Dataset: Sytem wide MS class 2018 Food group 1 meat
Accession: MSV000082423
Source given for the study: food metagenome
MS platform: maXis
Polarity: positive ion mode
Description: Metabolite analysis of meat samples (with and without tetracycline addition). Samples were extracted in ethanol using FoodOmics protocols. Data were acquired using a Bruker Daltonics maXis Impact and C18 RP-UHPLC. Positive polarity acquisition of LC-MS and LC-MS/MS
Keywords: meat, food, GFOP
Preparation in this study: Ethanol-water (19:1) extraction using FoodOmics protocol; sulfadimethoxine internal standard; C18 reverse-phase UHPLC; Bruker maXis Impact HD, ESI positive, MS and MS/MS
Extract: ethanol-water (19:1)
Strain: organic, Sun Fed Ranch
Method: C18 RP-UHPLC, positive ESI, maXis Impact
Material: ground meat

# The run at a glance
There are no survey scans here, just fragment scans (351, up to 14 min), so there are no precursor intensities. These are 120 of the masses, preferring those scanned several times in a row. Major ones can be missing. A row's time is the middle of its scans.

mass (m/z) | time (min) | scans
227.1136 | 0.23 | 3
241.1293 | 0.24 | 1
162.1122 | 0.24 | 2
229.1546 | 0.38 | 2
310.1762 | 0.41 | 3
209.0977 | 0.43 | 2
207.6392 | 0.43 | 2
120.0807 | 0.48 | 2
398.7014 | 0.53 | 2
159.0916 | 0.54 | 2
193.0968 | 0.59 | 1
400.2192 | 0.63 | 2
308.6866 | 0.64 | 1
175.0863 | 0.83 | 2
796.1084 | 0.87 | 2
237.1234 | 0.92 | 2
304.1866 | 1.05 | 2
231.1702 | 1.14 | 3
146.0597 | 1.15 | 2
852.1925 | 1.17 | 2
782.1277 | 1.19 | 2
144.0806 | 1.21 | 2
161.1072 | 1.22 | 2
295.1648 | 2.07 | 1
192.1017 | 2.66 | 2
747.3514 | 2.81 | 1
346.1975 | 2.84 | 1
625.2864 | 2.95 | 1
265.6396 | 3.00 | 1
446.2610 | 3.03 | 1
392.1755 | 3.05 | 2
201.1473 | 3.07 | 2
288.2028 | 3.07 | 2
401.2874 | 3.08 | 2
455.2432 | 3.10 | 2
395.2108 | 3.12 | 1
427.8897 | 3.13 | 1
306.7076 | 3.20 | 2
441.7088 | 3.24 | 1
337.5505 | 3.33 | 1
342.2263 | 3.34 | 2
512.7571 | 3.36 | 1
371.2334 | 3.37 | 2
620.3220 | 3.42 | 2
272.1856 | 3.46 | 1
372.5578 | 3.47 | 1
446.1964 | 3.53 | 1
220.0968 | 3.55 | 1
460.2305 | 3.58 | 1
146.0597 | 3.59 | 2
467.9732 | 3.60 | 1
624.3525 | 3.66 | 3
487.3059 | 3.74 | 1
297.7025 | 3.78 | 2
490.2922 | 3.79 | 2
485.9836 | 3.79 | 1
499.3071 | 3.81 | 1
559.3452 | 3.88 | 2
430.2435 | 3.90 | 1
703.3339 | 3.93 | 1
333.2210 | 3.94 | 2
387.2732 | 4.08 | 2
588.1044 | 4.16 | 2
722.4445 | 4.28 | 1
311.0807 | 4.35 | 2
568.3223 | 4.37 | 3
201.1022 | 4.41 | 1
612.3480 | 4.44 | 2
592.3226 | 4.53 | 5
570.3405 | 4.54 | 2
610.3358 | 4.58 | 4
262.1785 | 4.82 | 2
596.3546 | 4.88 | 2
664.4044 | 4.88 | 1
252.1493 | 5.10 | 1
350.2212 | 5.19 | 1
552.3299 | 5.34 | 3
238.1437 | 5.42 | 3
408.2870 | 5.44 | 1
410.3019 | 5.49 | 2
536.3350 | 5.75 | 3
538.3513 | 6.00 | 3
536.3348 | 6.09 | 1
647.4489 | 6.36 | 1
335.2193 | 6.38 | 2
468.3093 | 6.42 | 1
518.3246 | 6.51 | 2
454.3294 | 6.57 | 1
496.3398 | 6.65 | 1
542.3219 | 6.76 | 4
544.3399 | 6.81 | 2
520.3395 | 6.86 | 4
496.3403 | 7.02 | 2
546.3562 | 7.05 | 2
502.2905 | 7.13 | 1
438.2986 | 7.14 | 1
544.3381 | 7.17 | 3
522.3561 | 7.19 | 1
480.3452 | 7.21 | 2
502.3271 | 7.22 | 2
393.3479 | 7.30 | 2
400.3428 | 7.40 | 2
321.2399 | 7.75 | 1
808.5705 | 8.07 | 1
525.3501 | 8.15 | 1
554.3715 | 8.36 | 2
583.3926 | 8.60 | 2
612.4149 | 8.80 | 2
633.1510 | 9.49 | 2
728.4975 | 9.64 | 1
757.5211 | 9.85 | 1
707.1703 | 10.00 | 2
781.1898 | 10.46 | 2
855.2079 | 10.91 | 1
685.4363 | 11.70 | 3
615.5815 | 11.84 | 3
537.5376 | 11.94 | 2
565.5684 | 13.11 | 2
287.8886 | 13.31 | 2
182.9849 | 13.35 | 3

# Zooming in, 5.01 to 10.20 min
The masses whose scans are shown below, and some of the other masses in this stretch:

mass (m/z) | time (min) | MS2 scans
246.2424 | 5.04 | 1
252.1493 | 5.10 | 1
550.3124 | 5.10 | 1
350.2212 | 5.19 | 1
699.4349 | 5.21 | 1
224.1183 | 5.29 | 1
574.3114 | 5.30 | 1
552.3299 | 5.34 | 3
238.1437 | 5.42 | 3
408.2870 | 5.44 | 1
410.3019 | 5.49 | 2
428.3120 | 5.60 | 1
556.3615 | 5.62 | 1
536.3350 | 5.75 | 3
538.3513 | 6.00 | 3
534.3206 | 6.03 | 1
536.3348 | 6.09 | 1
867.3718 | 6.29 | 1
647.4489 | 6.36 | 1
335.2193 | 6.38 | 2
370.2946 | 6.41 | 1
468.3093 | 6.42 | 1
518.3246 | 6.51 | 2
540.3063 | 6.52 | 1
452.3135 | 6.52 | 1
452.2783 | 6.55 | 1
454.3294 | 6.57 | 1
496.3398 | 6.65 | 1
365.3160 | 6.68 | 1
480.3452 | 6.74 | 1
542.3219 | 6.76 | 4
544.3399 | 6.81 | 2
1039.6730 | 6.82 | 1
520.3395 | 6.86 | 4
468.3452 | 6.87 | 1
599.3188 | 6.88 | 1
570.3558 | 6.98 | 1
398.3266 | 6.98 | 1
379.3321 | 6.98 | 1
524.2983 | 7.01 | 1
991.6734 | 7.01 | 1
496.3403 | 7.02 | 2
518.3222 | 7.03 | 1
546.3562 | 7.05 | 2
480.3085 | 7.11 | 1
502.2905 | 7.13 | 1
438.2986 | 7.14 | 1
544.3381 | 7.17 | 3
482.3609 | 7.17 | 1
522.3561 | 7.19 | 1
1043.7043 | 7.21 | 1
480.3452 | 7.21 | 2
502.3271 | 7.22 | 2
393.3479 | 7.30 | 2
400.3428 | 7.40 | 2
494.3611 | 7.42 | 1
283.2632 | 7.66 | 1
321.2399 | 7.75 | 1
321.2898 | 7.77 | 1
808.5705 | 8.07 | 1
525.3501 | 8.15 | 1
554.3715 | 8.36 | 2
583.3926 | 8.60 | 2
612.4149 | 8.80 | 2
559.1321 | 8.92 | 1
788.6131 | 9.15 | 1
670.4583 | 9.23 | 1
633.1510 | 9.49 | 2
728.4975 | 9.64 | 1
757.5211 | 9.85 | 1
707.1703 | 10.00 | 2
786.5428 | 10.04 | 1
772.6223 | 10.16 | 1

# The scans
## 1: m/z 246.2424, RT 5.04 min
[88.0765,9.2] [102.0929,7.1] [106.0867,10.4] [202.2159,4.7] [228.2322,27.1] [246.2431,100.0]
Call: The ion is C14H32NO2+.
Fragment ions: 246.2431: C14H32NO2+ (precursor); 228.2322: C14H30NO+ loss of H2O; 202.2159: C12H28NO+ loss of C2H4O

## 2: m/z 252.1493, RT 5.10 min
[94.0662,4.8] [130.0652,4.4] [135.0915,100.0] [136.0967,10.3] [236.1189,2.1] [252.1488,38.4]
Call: The ion is C16H18N3+.
Fragment ions: 252.1488: C16H18N3+ (precursor); 135.0915: C8H11N2+ loss of C8H7N; 130.0652: C9H8N+ loss of C7H10N2; 94.0662: C6H8N+ loss of C10H10N2

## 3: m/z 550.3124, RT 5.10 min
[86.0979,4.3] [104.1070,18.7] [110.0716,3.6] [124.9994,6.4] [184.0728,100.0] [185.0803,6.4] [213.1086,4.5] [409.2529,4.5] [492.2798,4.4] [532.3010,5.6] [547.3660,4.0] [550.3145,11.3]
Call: Ion C26H49NO9P+, likely [M+H]+ of C26H48NO9P; structure open.
Fragment ions: 550.3145: C26H49NO9P+ (precursor); 532.3010: C26H47NO8P+ loss of H2O; 409.2529: C23H38O4P+; 185.0803: C9H13O4+; 184.0728: C5H15NO4P+; 124.9994: C2H6O4P+; 104.1070: C5H14NO+

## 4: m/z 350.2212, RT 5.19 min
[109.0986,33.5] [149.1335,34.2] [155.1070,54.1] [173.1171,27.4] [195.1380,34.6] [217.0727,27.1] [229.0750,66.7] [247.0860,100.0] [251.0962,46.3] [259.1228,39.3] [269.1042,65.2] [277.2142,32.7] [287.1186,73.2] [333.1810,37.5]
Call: Small ions: 155.1070 C9H15O2+, 149.1335 C11H17+. Formula: undetermined. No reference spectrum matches.

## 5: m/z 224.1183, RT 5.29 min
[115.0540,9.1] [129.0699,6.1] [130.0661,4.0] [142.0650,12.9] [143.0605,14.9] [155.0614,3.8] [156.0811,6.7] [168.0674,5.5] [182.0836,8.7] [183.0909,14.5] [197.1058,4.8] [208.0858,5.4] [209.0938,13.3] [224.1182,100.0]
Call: Best ion formula, uncertain: C14H14N3+. This spectrum alone may not be enough to confirm it.
Fragment ions: 224.1182: C14H14N3+ (precursor); 209.0938: C13H11N3+•; 183.0909: C12H11N2+ loss of C2H3N; 182.0836: C12H10N2+•; 168.0674: C11H8N2+•; 156.0811: C11H10N+ loss of C3H4N2; 155.0614: C10H7N2+ loss of C4H7N; 143.0605: C9H7N2+ loss of C5H7N; 142.0650: C10H8N+ loss of C4H6N2; 130.0661: C9H8N+ loss of C5H6N2; 129.0699: C10H9+ loss of C4H5N3; 115.0540: C9H7+ loss of C5H7N3

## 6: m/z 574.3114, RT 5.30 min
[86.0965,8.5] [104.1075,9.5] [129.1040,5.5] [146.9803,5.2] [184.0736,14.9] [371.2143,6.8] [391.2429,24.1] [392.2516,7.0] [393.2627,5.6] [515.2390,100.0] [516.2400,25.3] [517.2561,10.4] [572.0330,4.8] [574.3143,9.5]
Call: A weak lead: PC 18:1;O, C26H50NO9P, [M+Na]+.
Fragment ions: 517.2561: C23H43NaO9P+ loss of C3H7N; 515.2390: C23H41NaO9P+ loss of C3H9N; 392.2516: C17H40NNaO5P+ loss of C9H10O4; 104.1075: C5H14NO+; 86.0965: C5H12N+

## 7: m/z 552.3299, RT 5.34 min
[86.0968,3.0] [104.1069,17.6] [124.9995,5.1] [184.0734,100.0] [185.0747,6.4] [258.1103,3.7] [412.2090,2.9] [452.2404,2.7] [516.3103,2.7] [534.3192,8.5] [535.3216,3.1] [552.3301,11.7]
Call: Appears at about the same time as scan 6, and together they fit one molecule, C26H50NO9P, as [M+Na]+ there and [M+H]+ here. A weak lead: LPC 18:2;O2, C26H50NO9P, [M+H]+.
Fragment ions: 552.3301: C26H51NO9P+ (precursor); 534.3192: C26H49NO8P+ loss of H2O; 184.0734: C5H15NO4P+; 124.9995: C2H6O4P+; 104.1069: C5H14NO+

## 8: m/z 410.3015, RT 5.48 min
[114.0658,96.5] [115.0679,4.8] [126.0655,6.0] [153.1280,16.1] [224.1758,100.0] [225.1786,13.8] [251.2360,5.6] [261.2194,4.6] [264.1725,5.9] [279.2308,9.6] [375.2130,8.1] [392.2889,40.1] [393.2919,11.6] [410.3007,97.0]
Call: Formula candidates: C22H40N3O4+ 0.87. The first would be C22H39N3O4 as [M+H]+. Under C22H40N3O4+: assigned product ions: 392.2889 C22H38N3O3+, 224.1758 C12H22N3O+, 153.1280 C10H17O+, 126.0655 C5H8N3O+, 114.0658 C4H8N3O+. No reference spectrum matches.

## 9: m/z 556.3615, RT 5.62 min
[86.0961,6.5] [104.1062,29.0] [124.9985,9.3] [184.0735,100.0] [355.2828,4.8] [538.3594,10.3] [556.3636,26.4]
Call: A weak lead: LPC 18:0;O2, C26H54NO9P, [M+H]+.
Fragment ions: 556.3636: C26H55NO9P+ (precursor); 355.2828: C21H39O4+; 184.0735: C5H15NO4P+; 104.1062: C5H14NO+; 86.0961: C5H12N+

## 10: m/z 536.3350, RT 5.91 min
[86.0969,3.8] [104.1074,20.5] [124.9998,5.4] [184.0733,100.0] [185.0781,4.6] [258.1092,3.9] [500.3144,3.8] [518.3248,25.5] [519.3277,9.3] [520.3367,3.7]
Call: Ion C26H51NO8P+, likely [M+H]+ of C26H50NO8P; structure open. Likely class: Glycerophospholipids.
Fragment ions: 518.3248: C26H49NO7P+ loss of H2O; 184.0733: C5H15NO4P+; 124.9998: C2H6O4P+; 104.1074: C5H14NO+

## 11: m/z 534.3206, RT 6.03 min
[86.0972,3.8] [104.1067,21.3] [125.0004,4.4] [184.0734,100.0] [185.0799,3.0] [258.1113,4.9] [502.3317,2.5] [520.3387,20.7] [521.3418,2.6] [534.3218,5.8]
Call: Best ion formula, uncertain: C26H49NO8P+.
Fragment ions: 534.3218: C26H49NO8P+ (precursor); 184.0734: C5H15NO4P+; 125.0004: C2H6O4P+; 104.1067: C5H14NO+

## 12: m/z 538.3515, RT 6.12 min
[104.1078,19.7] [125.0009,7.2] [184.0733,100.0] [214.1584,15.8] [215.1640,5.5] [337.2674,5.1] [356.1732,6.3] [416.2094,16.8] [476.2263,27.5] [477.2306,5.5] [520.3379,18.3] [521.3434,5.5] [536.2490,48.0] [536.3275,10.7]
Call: Ion C26H53NO8P+, likely [M+H]+ of C26H52NO8P; structure open. A better scan would help confirm this.
Fragment ions: 520.3379: C26H51NO7P+ loss of H2O; 214.1584: C15H20N+; 184.0733: C5H15NO4P+; 125.0009: C2H6O4P+; 104.1078: C5H14NO+

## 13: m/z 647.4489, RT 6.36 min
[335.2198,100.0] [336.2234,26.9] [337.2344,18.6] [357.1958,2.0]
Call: The ion is C36H64NaO8+.
Fragment ions: 337.2344: C18H34NaO4+; 335.2198: C18H32NaO4+

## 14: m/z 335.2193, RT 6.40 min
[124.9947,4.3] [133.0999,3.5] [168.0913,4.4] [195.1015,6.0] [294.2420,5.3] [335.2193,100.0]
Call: Best ion formula, uncertain: C18H32NaO4+.

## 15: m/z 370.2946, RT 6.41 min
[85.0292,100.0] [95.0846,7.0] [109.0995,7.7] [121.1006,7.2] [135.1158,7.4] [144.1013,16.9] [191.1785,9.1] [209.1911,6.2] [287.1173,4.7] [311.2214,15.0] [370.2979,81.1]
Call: Level 3: CAR 14:1 | C21H39NO4 | [M+H]+.
Fragment ions: 370.2979: C21H40NO4+ (precursor); 311.2214: C18H31O4+ loss of C3H9N; 209.1911: C14H25O+ loss of C7H15NO3; 191.1785: C14H23+ loss of C7H17NO4; 144.1013: C7H14NO2+; 121.1006: C9H13+; 85.0292: C4H5O2+

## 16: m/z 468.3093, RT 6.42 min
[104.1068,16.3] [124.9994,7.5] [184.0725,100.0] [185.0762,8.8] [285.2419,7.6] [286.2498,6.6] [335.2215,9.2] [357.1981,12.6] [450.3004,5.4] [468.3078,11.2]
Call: lysophosphatidylcholine; LPC 14:0; C22H46NO7P; [M+H]+.
Fragment ions: 468.3078: C22H47NO7P+ (precursor); 450.3004: C22H45NO6P+ loss of H2O; 335.2215: C20H31O4+; 285.2419: C17H33O3+ loss of C5H14NO4P; 184.0725: C5H15NO4P+; 124.9994: C2H6O4P+; 104.1068: C5H14NO+

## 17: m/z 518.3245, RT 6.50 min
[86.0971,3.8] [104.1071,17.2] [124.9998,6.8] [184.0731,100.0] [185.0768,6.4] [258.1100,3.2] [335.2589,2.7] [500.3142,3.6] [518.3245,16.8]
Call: lysophosphatidylcholine; LPC 18:3; C26H48NO7P; [M+H]+. Double-bond position and branching are not determined.
Fragment ions: 518.3245: C26H49NO7P+ (precursor); 184.0731: C5H15NO4P+; 124.9998: C2H6O4P+; 104.1071: C5H14NO+

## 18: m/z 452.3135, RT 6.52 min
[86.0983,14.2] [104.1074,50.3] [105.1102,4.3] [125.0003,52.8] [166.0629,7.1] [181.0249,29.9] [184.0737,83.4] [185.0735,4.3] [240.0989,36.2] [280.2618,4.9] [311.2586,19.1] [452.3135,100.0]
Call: Ion C22H47NO6P+, likely [M+H]+ of C22H46NO6P; structure open. Likely class: Glycerophospholipids.
Fragment ions: 452.3135: C22H47NO6P+ (precursor); 311.2586: C19H35O3+; 240.0989: C8H19NO5P+; 184.0737: C5H15NO4P+; 166.0629: C5H13NO3P+; 125.0003: C2H6O4P+; 104.1074: C5H14NO+

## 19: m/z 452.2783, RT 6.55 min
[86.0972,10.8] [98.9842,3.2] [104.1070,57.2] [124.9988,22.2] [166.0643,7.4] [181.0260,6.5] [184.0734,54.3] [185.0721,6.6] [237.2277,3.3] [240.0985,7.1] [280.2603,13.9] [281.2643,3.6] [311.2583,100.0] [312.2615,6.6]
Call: The ion is C21H43NO7P+.
Fragment ions: 311.2583: C19H35O3+ loss of C2H8NO4P; 240.0985: C8H19NO5P+; 184.0734: C5H15NO4P+; 181.0260: C5H10O5P+; 166.0643: C12H8N+; 104.1070: C5H14NO+; 86.0972: C5H12N+

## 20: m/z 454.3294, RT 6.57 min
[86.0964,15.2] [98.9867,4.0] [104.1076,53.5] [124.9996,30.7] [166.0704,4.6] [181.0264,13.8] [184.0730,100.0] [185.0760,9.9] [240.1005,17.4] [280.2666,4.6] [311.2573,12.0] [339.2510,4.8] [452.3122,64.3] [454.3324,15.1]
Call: Likely the lipid LPC O-14:0 (C22H48NO6P, [M+H]+).
Fragment ions: 454.3324: C22H49NO6P+ (precursor); 311.2573: C19H35O3+; 240.1005: C8H19NO5P+; 184.0730: C5H15NO4P+; 181.0264: C5H10O5P+; 124.9996: C2H6O4P+; 104.1076: C5H14NO+; 86.0964: C5H12N+

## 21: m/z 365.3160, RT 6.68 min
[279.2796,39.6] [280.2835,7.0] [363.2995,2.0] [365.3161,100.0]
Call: The ion is C22H41N2O2+.
Fragment ions: 365.3161: C22H41N2O2+ (precursor); 279.2796: C18H35N2+ loss of C4H6O2

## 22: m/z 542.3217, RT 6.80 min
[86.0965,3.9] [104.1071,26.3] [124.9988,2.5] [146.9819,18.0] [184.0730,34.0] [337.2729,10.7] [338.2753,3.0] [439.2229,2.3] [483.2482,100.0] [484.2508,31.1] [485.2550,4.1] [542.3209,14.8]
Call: Ion C26H50NNaO7P+, likely [M+Na]+ of C26H50NO7P; structure open.
Fragment ions: 542.3209: C26H50NNaO7P+ (precursor); 483.2482: C23H41NaO7P+ loss of C3H9N; 146.9819: C2H5NaO4P+; 104.1071: C5H14NO+

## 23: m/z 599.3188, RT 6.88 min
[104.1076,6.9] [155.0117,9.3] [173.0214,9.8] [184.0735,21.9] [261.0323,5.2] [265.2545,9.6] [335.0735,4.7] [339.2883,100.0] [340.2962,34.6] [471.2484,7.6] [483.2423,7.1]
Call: Ion C27H52O12P+, likely [M+H]+ of C27H51O12P; structure open.
Fragment ions: 471.2484: C24H40O7P+; 339.2883: C21H39O3+; 335.0735: C9H20O11P+; 173.0214: C3H10O6P+

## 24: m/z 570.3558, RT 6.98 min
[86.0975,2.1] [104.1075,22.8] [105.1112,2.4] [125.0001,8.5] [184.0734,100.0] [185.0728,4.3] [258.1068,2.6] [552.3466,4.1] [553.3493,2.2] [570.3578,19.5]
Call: LPC 22:5, C30H52NO7P, [M+H]+; lysophosphatidylcholine by its class-specific fragments. Double-bond position and branching are not determined.
Fragment ions: 570.3578: C30H53NO7P+ (precursor); 552.3466: C30H51NO6P+ loss of H2O; 184.0734: C5H15NO4P+; 125.0001: C2H6O4P+; 104.1075: C5H14NO+

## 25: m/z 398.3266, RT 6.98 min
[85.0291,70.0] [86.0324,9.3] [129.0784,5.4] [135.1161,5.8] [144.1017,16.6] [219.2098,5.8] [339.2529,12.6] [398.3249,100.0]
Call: Lipid: CAR 16:1 (C23H43NO4, [M+H]+).
Fragment ions: 398.3249: C23H44NO4+ (precursor); 339.2529: C20H35O4+ loss of C3H9N; 219.2098: C16H27+ loss of C7H17NO4; 144.1017: C7H14NO2+; 135.1161: C10H15+; 85.0291: C4H5O2+

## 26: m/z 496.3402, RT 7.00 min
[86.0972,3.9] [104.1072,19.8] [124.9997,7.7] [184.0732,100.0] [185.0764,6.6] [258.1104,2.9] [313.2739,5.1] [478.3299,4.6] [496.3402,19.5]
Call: Fragments are those of a lysophosphatidylcholine. Mass fits LPC 16:0, C24H50NO7P, as [M+H]+. Branching and the place of the chain on the backbone are not determined.
Fragment ions: 496.3402: C24H51NO7P+ (precursor); 478.3299: C24H49NO6P+ loss of H2O; 313.2739: C19H37O3+ loss of C5H14NO4P; 184.0732: C5H15NO4P+; 124.9997: C2H6O4P+; 104.1072: C5H14NO+

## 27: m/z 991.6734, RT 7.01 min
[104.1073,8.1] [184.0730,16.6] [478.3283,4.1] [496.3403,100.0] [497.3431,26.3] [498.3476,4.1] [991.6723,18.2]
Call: Comes out with scan 26, and the two masses fit one molecule, C24H50NO7P, as [M+H]+ there and [2M+H]+ here. The ion is then C48H101N2O14P2+.
Fragment ions: 991.6723: C48H101N2O14P2+ (precursor); 478.3283: C24H49NO6P+; 184.0730: C5H15NO4P+; 104.1073: C5H14NO+

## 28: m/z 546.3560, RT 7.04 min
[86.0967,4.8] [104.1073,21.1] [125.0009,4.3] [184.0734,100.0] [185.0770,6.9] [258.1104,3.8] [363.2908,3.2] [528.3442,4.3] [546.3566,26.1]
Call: Level 3: LPC 20:3 | C28H52NO7P | [M+H]+. The chain is known only by its carbons and double bonds.
Fragment ions: 546.3566: C28H53NO7P+ (precursor); 528.3442: C28H51NO6P+ loss of H2O; 184.0734: C5H15NO4P+; 125.0009: C2H6O4P+; 104.1073: C5H14NO+; 86.0967: C5H12N+

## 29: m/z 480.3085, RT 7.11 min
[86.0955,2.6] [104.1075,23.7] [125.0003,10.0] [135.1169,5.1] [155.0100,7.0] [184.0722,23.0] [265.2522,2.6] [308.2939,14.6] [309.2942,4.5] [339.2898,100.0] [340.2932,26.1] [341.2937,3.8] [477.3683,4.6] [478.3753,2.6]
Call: The ion is C23H47NO7P+.
Fragment ions: 339.2898: C21H39O3+ loss of C2H8NO4P; 308.2939: C20H38NO+ loss of C3H9O6P; 155.0100: C3H8O5P+; 135.1169: C10H15+; 125.0003: C2H6O4P+; 104.1075: C5H14NO+

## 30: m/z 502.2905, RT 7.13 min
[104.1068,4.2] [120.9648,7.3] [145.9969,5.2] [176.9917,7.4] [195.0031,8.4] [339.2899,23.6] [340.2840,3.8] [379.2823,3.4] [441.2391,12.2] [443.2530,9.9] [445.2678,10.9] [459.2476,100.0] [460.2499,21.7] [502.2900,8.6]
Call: [M+Na]+ of C23H46NO7P. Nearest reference: LPE 18:1; the fit is partial. Double-bond position and branching are not determined.
Fragment ions: 502.2900: C23H46NNaO7P+ (precursor); 459.2476: C21H41NaO7P+ loss of C2H5N; 441.2391: C21H39NaO6P+ loss of C2H7NO; 379.2823: C21H40NaO4+ loss of C2H6NO3P; 339.2899: C21H39O3+ loss of C2H7NNaO4P; 195.0031: C3H9NaO6P+; 176.9917: C3H7NaO5P+; 145.9969: C2H6NNaO3P+

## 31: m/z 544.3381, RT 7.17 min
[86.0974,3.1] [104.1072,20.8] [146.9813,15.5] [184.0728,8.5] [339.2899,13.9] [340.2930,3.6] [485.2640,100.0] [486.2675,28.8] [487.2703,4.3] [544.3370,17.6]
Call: Ion C26H52NNaO7P+, likely [M+Na]+ of C26H52NO7P; structure open. Likely class: Glycerophospholipids.
Fragment ions: 544.3370: C26H52NNaO7P+ (precursor); 485.2640: C23H43NaO7P+ loss of C3H9N; 339.2899: C21H39O3+; 146.9813: C2H5NaO4P+; 104.1072: C5H14NO+

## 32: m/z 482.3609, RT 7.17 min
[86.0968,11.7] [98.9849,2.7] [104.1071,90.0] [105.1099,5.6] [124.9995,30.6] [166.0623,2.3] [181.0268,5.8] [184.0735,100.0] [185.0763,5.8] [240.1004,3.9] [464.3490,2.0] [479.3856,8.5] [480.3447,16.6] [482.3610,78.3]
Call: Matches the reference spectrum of LPC O-16:0: C24H52NO6P, ion [M+H]+.
Fragment ions: 482.3610: C24H53NO6P+ (precursor); 184.0735: C5H15NO4P+; 166.0623: C5H13NO3P+; 124.9995: C2H6O4P+; 104.1071: C5H14NO+; 98.9849: H4O4P+; 86.0968: C5H12N+

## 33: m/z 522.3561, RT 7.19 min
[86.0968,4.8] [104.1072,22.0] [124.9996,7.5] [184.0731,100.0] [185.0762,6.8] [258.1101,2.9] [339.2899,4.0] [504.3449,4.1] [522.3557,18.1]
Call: Comes out with scan 31, and the two masses fit one molecule, C26H52NO7P, as [M+Na]+ there and [M+H]+ here. Lipid: LPC 18:1 (C26H52NO7P, [M+H]+).
Fragment ions: 522.3557: C26H53NO7P+ (precursor); 504.3449: C26H51NO6P+ loss of H2O; 339.2899: C21H39O3+ loss of C5H14NO4P; 184.0731: C5H15NO4P+; 124.9996: C2H6O4P+; 104.1072: C5H14NO+; 86.0968: C5H12N+

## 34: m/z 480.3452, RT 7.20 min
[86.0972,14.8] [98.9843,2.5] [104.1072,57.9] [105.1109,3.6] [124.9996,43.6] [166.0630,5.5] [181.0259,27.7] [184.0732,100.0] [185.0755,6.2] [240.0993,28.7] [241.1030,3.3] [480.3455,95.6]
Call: The ion is C24H51NO6P+. Likely class: Glycerophospholipids.
Fragment ions: 480.3455: C24H51NO6P+ (precursor); 240.0993: C8H19NO5P+; 184.0732: C5H15NO4P+; 181.0259: C5H10O5P+; 166.0630: C5H13NO3P+; 124.9996: C2H6O4P+; 104.1072: C5H14NO+; 86.0972: C5H12N+

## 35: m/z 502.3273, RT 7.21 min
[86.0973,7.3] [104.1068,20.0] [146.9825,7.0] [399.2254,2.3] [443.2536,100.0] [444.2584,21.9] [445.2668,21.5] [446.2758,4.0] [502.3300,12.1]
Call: Level 3: C24H50NO6P | [M+Na]+ | LPC O-16:1 or isomer.
Fragment ions: 502.3300: C24H50NNaO6P+ (precursor); 445.2668: C21H43NaO6P+ loss of C3H7N; 443.2536: C21H41NaO6P+ loss of C3H9N; 399.2254: C19H37NaO5P+ loss of C5H13NO; 146.9825: C2H5NaO4P+; 104.1068: C5H14NO+; 86.0973: C5H12N+

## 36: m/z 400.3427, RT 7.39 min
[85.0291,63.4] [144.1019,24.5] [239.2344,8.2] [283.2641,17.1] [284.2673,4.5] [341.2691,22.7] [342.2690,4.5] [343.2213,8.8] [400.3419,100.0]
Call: Fragments are those of a acylcarnitine. Mass fits CAR 16:0, C23H45NO4, as [M+H]+. The spectrum gives chain length, not branching or attachment site.
Fragment ions: 400.3419: C23H46NO4+ (precursor); 341.2691: C20H37O4+ loss of C3H9N; 283.2641: C18H35O2+ loss of C5H11NO2; 144.1019: C7H14NO2+; 85.0291: C4H5O2+

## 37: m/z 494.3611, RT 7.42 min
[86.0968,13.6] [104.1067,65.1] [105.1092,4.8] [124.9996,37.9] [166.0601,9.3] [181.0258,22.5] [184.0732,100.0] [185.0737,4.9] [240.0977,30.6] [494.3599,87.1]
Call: Ion C25H53NO6P+, likely [M+H]+ of C25H52NO6P; structure open.
Fragment ions: 494.3599: C25H53NO6P+ (precursor); 184.0732: C5H15NO4P+; 181.0258: C5H10O5P+; 124.9996: C2H6O4P+; 104.1067: C5H14NO+; 86.0968: C5H12N+

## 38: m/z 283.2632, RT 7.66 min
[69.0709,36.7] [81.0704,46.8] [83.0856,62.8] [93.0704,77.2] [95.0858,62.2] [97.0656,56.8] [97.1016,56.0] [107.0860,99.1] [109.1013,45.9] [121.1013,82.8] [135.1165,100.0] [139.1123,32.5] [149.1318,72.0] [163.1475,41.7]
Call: The ion is C18H35O2+.
Fragment ions: 149.1318: C11H17+; 139.1123: C9H15O+ loss of C9H20O; 135.1165: C10H15+; 121.1013: C9H13+; 109.1013: C8H13+ loss of C10H22O2; 107.0860: C8H11+; 97.1016: C7H13+ loss of C11H22O2; 97.0656: C6H9O+ loss of C12H26O; 95.0858: C7H11+ loss of C11H24O2; 93.0704: C7H9+; 83.0856: C6H11+; 81.0704: C6H9+; 69.0709: C5H9+

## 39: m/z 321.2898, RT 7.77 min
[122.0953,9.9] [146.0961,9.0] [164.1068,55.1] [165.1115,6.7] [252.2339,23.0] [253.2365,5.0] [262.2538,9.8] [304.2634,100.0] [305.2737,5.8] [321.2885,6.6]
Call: The ion is C20H37N2O+.
Fragment ions: 321.2885: C20H37N2O+ (precursor); 304.2634: C20H34NO+ loss of NH3; 262.2538: C18H32N+ loss of C2H5NO; 252.2339: C16H30NO+ loss of C4H7N; 164.1068: C10H14NO+ loss of C10H23N; 146.0961: C10H12N+

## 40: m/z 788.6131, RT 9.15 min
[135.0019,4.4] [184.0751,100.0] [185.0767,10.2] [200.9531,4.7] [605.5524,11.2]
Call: PC 36:1, C44H86NO8P, [M+H]+; phosphatidylcholine by its class-specific fragments. Sum composition; the individual chains are not resolved.
Fragment ions: 605.5524: C39H73O4+ loss of C5H14NO4P; 184.0751: C12H10NO+

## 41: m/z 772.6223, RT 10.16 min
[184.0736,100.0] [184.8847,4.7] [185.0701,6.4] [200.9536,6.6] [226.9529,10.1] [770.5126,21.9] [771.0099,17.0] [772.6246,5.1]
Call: ether phosphatidylcholine; PC O-36:2; C44H86NO7P; [M+H]+. Sum composition; the individual chains are not resolved.
Fragment ions: 772.6246: C44H87NO7P+ (precursor); 184.0736: C5H15NO4P+

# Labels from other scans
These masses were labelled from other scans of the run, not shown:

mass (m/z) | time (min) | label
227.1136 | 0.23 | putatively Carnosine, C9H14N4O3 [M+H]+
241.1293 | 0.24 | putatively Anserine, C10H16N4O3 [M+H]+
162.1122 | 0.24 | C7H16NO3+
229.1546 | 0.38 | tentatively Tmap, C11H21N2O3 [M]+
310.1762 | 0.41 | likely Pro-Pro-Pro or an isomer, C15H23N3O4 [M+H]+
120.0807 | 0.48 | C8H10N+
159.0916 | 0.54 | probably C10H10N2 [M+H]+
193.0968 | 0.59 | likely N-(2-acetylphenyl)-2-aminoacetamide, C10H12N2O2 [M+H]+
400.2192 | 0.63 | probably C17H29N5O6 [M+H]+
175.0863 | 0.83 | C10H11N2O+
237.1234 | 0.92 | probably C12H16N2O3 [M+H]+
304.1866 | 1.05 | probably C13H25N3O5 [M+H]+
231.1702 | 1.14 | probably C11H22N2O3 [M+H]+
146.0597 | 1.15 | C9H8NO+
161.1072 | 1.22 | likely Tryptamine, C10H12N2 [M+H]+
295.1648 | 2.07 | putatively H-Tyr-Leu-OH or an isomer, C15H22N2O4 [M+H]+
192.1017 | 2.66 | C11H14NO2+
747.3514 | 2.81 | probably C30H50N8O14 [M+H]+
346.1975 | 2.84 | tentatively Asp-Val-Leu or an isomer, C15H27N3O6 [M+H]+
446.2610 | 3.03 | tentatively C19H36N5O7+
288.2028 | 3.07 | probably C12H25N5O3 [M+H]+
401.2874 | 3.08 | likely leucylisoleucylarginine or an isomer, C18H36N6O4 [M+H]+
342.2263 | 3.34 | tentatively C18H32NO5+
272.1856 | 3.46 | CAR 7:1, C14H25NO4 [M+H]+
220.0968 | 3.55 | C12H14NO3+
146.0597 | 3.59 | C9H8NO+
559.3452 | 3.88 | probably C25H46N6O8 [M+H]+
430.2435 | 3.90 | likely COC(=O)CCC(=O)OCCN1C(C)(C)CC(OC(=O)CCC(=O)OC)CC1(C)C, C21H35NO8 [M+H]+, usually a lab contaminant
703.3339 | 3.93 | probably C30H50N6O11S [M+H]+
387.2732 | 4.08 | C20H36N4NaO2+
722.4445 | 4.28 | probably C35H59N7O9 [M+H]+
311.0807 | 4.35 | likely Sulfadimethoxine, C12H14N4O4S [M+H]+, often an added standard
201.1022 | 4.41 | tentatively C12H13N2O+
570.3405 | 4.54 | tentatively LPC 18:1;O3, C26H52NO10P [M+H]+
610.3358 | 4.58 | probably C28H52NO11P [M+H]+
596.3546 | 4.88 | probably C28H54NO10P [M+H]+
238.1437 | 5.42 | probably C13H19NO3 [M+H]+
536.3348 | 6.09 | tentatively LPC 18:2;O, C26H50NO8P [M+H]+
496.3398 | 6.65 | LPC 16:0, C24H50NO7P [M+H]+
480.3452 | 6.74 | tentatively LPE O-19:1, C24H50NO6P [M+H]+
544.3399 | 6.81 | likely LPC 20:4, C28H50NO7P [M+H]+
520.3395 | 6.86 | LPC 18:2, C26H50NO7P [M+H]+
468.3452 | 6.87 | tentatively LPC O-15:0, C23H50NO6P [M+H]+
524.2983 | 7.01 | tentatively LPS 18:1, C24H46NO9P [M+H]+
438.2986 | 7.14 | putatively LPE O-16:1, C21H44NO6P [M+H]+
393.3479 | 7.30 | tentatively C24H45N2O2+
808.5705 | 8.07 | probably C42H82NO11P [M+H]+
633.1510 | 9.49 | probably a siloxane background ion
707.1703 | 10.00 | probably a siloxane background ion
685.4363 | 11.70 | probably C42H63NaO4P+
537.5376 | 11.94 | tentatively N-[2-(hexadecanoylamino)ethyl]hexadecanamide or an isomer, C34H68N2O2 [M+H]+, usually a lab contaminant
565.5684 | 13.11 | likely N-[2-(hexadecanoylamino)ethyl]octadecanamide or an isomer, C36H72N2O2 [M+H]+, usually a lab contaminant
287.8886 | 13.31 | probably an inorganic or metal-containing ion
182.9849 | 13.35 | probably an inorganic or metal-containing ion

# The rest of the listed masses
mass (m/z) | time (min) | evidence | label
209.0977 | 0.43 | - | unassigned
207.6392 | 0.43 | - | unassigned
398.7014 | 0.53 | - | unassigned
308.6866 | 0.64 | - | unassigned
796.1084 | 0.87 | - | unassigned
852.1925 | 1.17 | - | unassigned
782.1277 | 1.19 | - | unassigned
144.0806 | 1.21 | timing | probably [M+H-NH3]+ of the molecule that gives 161.1072 (likely Tryptamine)
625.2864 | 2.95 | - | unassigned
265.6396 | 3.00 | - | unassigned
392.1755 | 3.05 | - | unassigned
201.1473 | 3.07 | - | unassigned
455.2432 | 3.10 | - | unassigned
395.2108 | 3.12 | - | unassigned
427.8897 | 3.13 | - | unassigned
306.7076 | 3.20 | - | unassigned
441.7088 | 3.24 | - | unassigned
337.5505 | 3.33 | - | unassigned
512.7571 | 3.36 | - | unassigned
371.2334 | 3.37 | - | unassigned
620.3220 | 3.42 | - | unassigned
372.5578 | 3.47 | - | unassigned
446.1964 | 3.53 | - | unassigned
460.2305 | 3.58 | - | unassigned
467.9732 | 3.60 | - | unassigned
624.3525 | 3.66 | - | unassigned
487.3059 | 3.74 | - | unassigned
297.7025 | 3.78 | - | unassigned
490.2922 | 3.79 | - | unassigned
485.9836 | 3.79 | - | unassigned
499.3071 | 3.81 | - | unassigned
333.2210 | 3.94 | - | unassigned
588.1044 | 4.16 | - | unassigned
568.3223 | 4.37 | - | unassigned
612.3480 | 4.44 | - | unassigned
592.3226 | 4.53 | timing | probably [M+Na]+ of the molecule that gives 570.3405 (tentatively LPC 18:1;O3)
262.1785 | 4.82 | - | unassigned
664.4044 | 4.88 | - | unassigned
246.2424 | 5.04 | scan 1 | C14H32NO2+
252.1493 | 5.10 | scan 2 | C16H18N3+
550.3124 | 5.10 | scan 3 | probably C26H48NO9P [M+H]+
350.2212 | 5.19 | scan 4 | unassigned
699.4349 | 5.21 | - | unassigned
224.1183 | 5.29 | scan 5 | tentatively C14H14N3+
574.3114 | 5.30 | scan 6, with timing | probably [M+Na]+ of the molecule that gives 552.3299 (tentatively LPC 18:2;O2)
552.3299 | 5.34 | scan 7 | tentatively LPC 18:2;O2, C26H50NO9P [M+H]+
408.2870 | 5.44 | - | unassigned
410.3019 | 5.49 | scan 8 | unassigned
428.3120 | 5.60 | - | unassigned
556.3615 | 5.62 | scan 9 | tentatively LPC 18:0;O2, C26H54NO9P [M+H]+
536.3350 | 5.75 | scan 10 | probably C26H50NO8P [M+H]+
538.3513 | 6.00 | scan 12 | probably C26H52NO8P [M+H]+
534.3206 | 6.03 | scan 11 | tentatively C26H49NO8P+
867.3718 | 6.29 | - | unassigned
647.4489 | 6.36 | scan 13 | C36H64NaO8+
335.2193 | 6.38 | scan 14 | tentatively C18H32NaO4+
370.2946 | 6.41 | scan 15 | CAR 14:1, C21H39NO4 [M+H]+
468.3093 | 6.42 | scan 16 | LPC 14:0, C22H46NO7P [M+H]+
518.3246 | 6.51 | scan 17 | LPC 18:3, C26H48NO7P [M+H]+
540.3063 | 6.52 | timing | probably [M+Na]+ of the molecule that gives 518.3246 (LPC 18:3)
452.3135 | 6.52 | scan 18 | probably C22H46NO6P [M+H]+
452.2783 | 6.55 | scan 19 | C21H43NO7P+
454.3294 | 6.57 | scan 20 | likely LPC O-14:0, C22H48NO6P [M+H]+
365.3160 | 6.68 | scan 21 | C22H41N2O2+
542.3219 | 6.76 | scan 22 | probably C26H50NO7P [M+Na]+
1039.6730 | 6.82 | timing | probably [2M+H]+ of the molecule that gives 520.3395 (LPC 18:2)
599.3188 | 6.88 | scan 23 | probably C27H51O12P [M+H]+
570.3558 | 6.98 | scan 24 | LPC 22:5, C30H52NO7P [M+H]+
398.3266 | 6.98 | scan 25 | CAR 16:1, C23H43NO4 [M+H]+
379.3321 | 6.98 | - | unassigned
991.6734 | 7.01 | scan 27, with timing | probably [2M+H]+ of the molecule that gives 496.3403 (LPC 16:0)
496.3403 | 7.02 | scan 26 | LPC 16:0, C24H50NO7P [M+H]+
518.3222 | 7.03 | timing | probably [M+Na]+ of the molecule that gives 496.3403 (LPC 16:0)
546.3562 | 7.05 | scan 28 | LPC 20:3, C28H52NO7P [M+H]+
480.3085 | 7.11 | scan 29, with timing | probably [M+H]+ of the molecule that gives 502.2905 (tentatively LPE 18:1 or an isomer)
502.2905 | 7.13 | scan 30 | tentatively LPE 18:1 or an isomer, C23H46NO7P [M+Na]+
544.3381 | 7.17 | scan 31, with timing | probably [M+Na]+ of the molecule that gives 522.3561 (LPC 18:1)
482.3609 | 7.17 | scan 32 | putatively LPC O-16:0, C24H52NO6P [M+H]+
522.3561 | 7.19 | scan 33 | LPC 18:1, C26H52NO7P [M+H]+
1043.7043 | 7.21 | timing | probably [2M+H]+ of the molecule that gives 522.3561 (LPC 18:1)
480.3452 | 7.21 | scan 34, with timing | probably [M+H]+ of the molecule that gives 502.3271 (tentatively LPC O-16:1 or an isomer)
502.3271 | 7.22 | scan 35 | tentatively LPC O-16:1 or an isomer, C24H50NO6P [M+Na]+
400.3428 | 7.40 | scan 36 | CAR 16:0, C23H45NO4 [M+H]+
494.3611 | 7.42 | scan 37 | probably C25H52NO6P [M+H]+
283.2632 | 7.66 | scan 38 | C18H35O2+
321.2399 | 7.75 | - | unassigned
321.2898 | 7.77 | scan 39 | C20H37N2O+
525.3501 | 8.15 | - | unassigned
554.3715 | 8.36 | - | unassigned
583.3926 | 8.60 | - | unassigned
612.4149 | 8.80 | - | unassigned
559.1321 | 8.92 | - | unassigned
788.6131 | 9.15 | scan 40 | PC 36:1, C44H86NO8P [M+H]+
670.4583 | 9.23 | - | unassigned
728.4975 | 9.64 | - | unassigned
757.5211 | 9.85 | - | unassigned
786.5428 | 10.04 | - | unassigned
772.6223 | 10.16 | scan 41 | PC O-36:2, C44H86NO7P [M+H]+
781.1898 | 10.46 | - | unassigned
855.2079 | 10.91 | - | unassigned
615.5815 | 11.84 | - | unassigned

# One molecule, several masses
- At 1.22 min, 2 masses probably come from one molecule, likely Tryptamine (C10H12N2): 161.1072 [M+H]+ and 144.0806 [M+H-NH3]+.
- At 4.54 min, 2 masses probably come from one molecule, tentatively LPC 18:1;O3 (C26H52NO10P): 570.3405 [M+H]+ and 592.3226 [M+Na]+.
- At 5.34 min, 2 masses probably come from one molecule, tentatively LPC 18:2;O2 (C26H50NO9P): 552.3299 [M+H]+ and 574.3114 [M+Na]+.
- At 6.51 min, 2 masses probably come from one molecule, LPC 18:3 (C26H48NO7P): 518.3246 [M+H]+ and 540.3063 [M+Na]+.
- At 6.86 min, 2 masses probably come from one molecule, LPC 18:2 (C26H50NO7P): 520.3395 [M+H]+ and 1039.6730 [2M+H]+.
- At 7.02 min, 3 masses probably come from one molecule, LPC 16:0 (C24H50NO7P): 496.3403 [M+H]+, 518.3222 [M+Na]+ and 991.6734 [2M+H]+.
- At 7.13 min, 2 masses probably come from one molecule, tentatively LPE 18:1 or an isomer (C23H46NO7P): 502.2905 [M+Na]+ and 480.3085 [M+H]+.
- At 7.19 min, 3 masses probably come from one molecule, LPC 18:1 (C26H52NO7P): 522.3561 [M+H]+, 544.3381 [M+Na]+ and 1043.7043 [2M+H]+.
- At 7.22 min, 2 masses probably come from one molecule, tentatively LPC O-16:1 or an isomer (C24H50NO6P): 502.3271 [M+Na]+ and 480.3452 [M+H]+.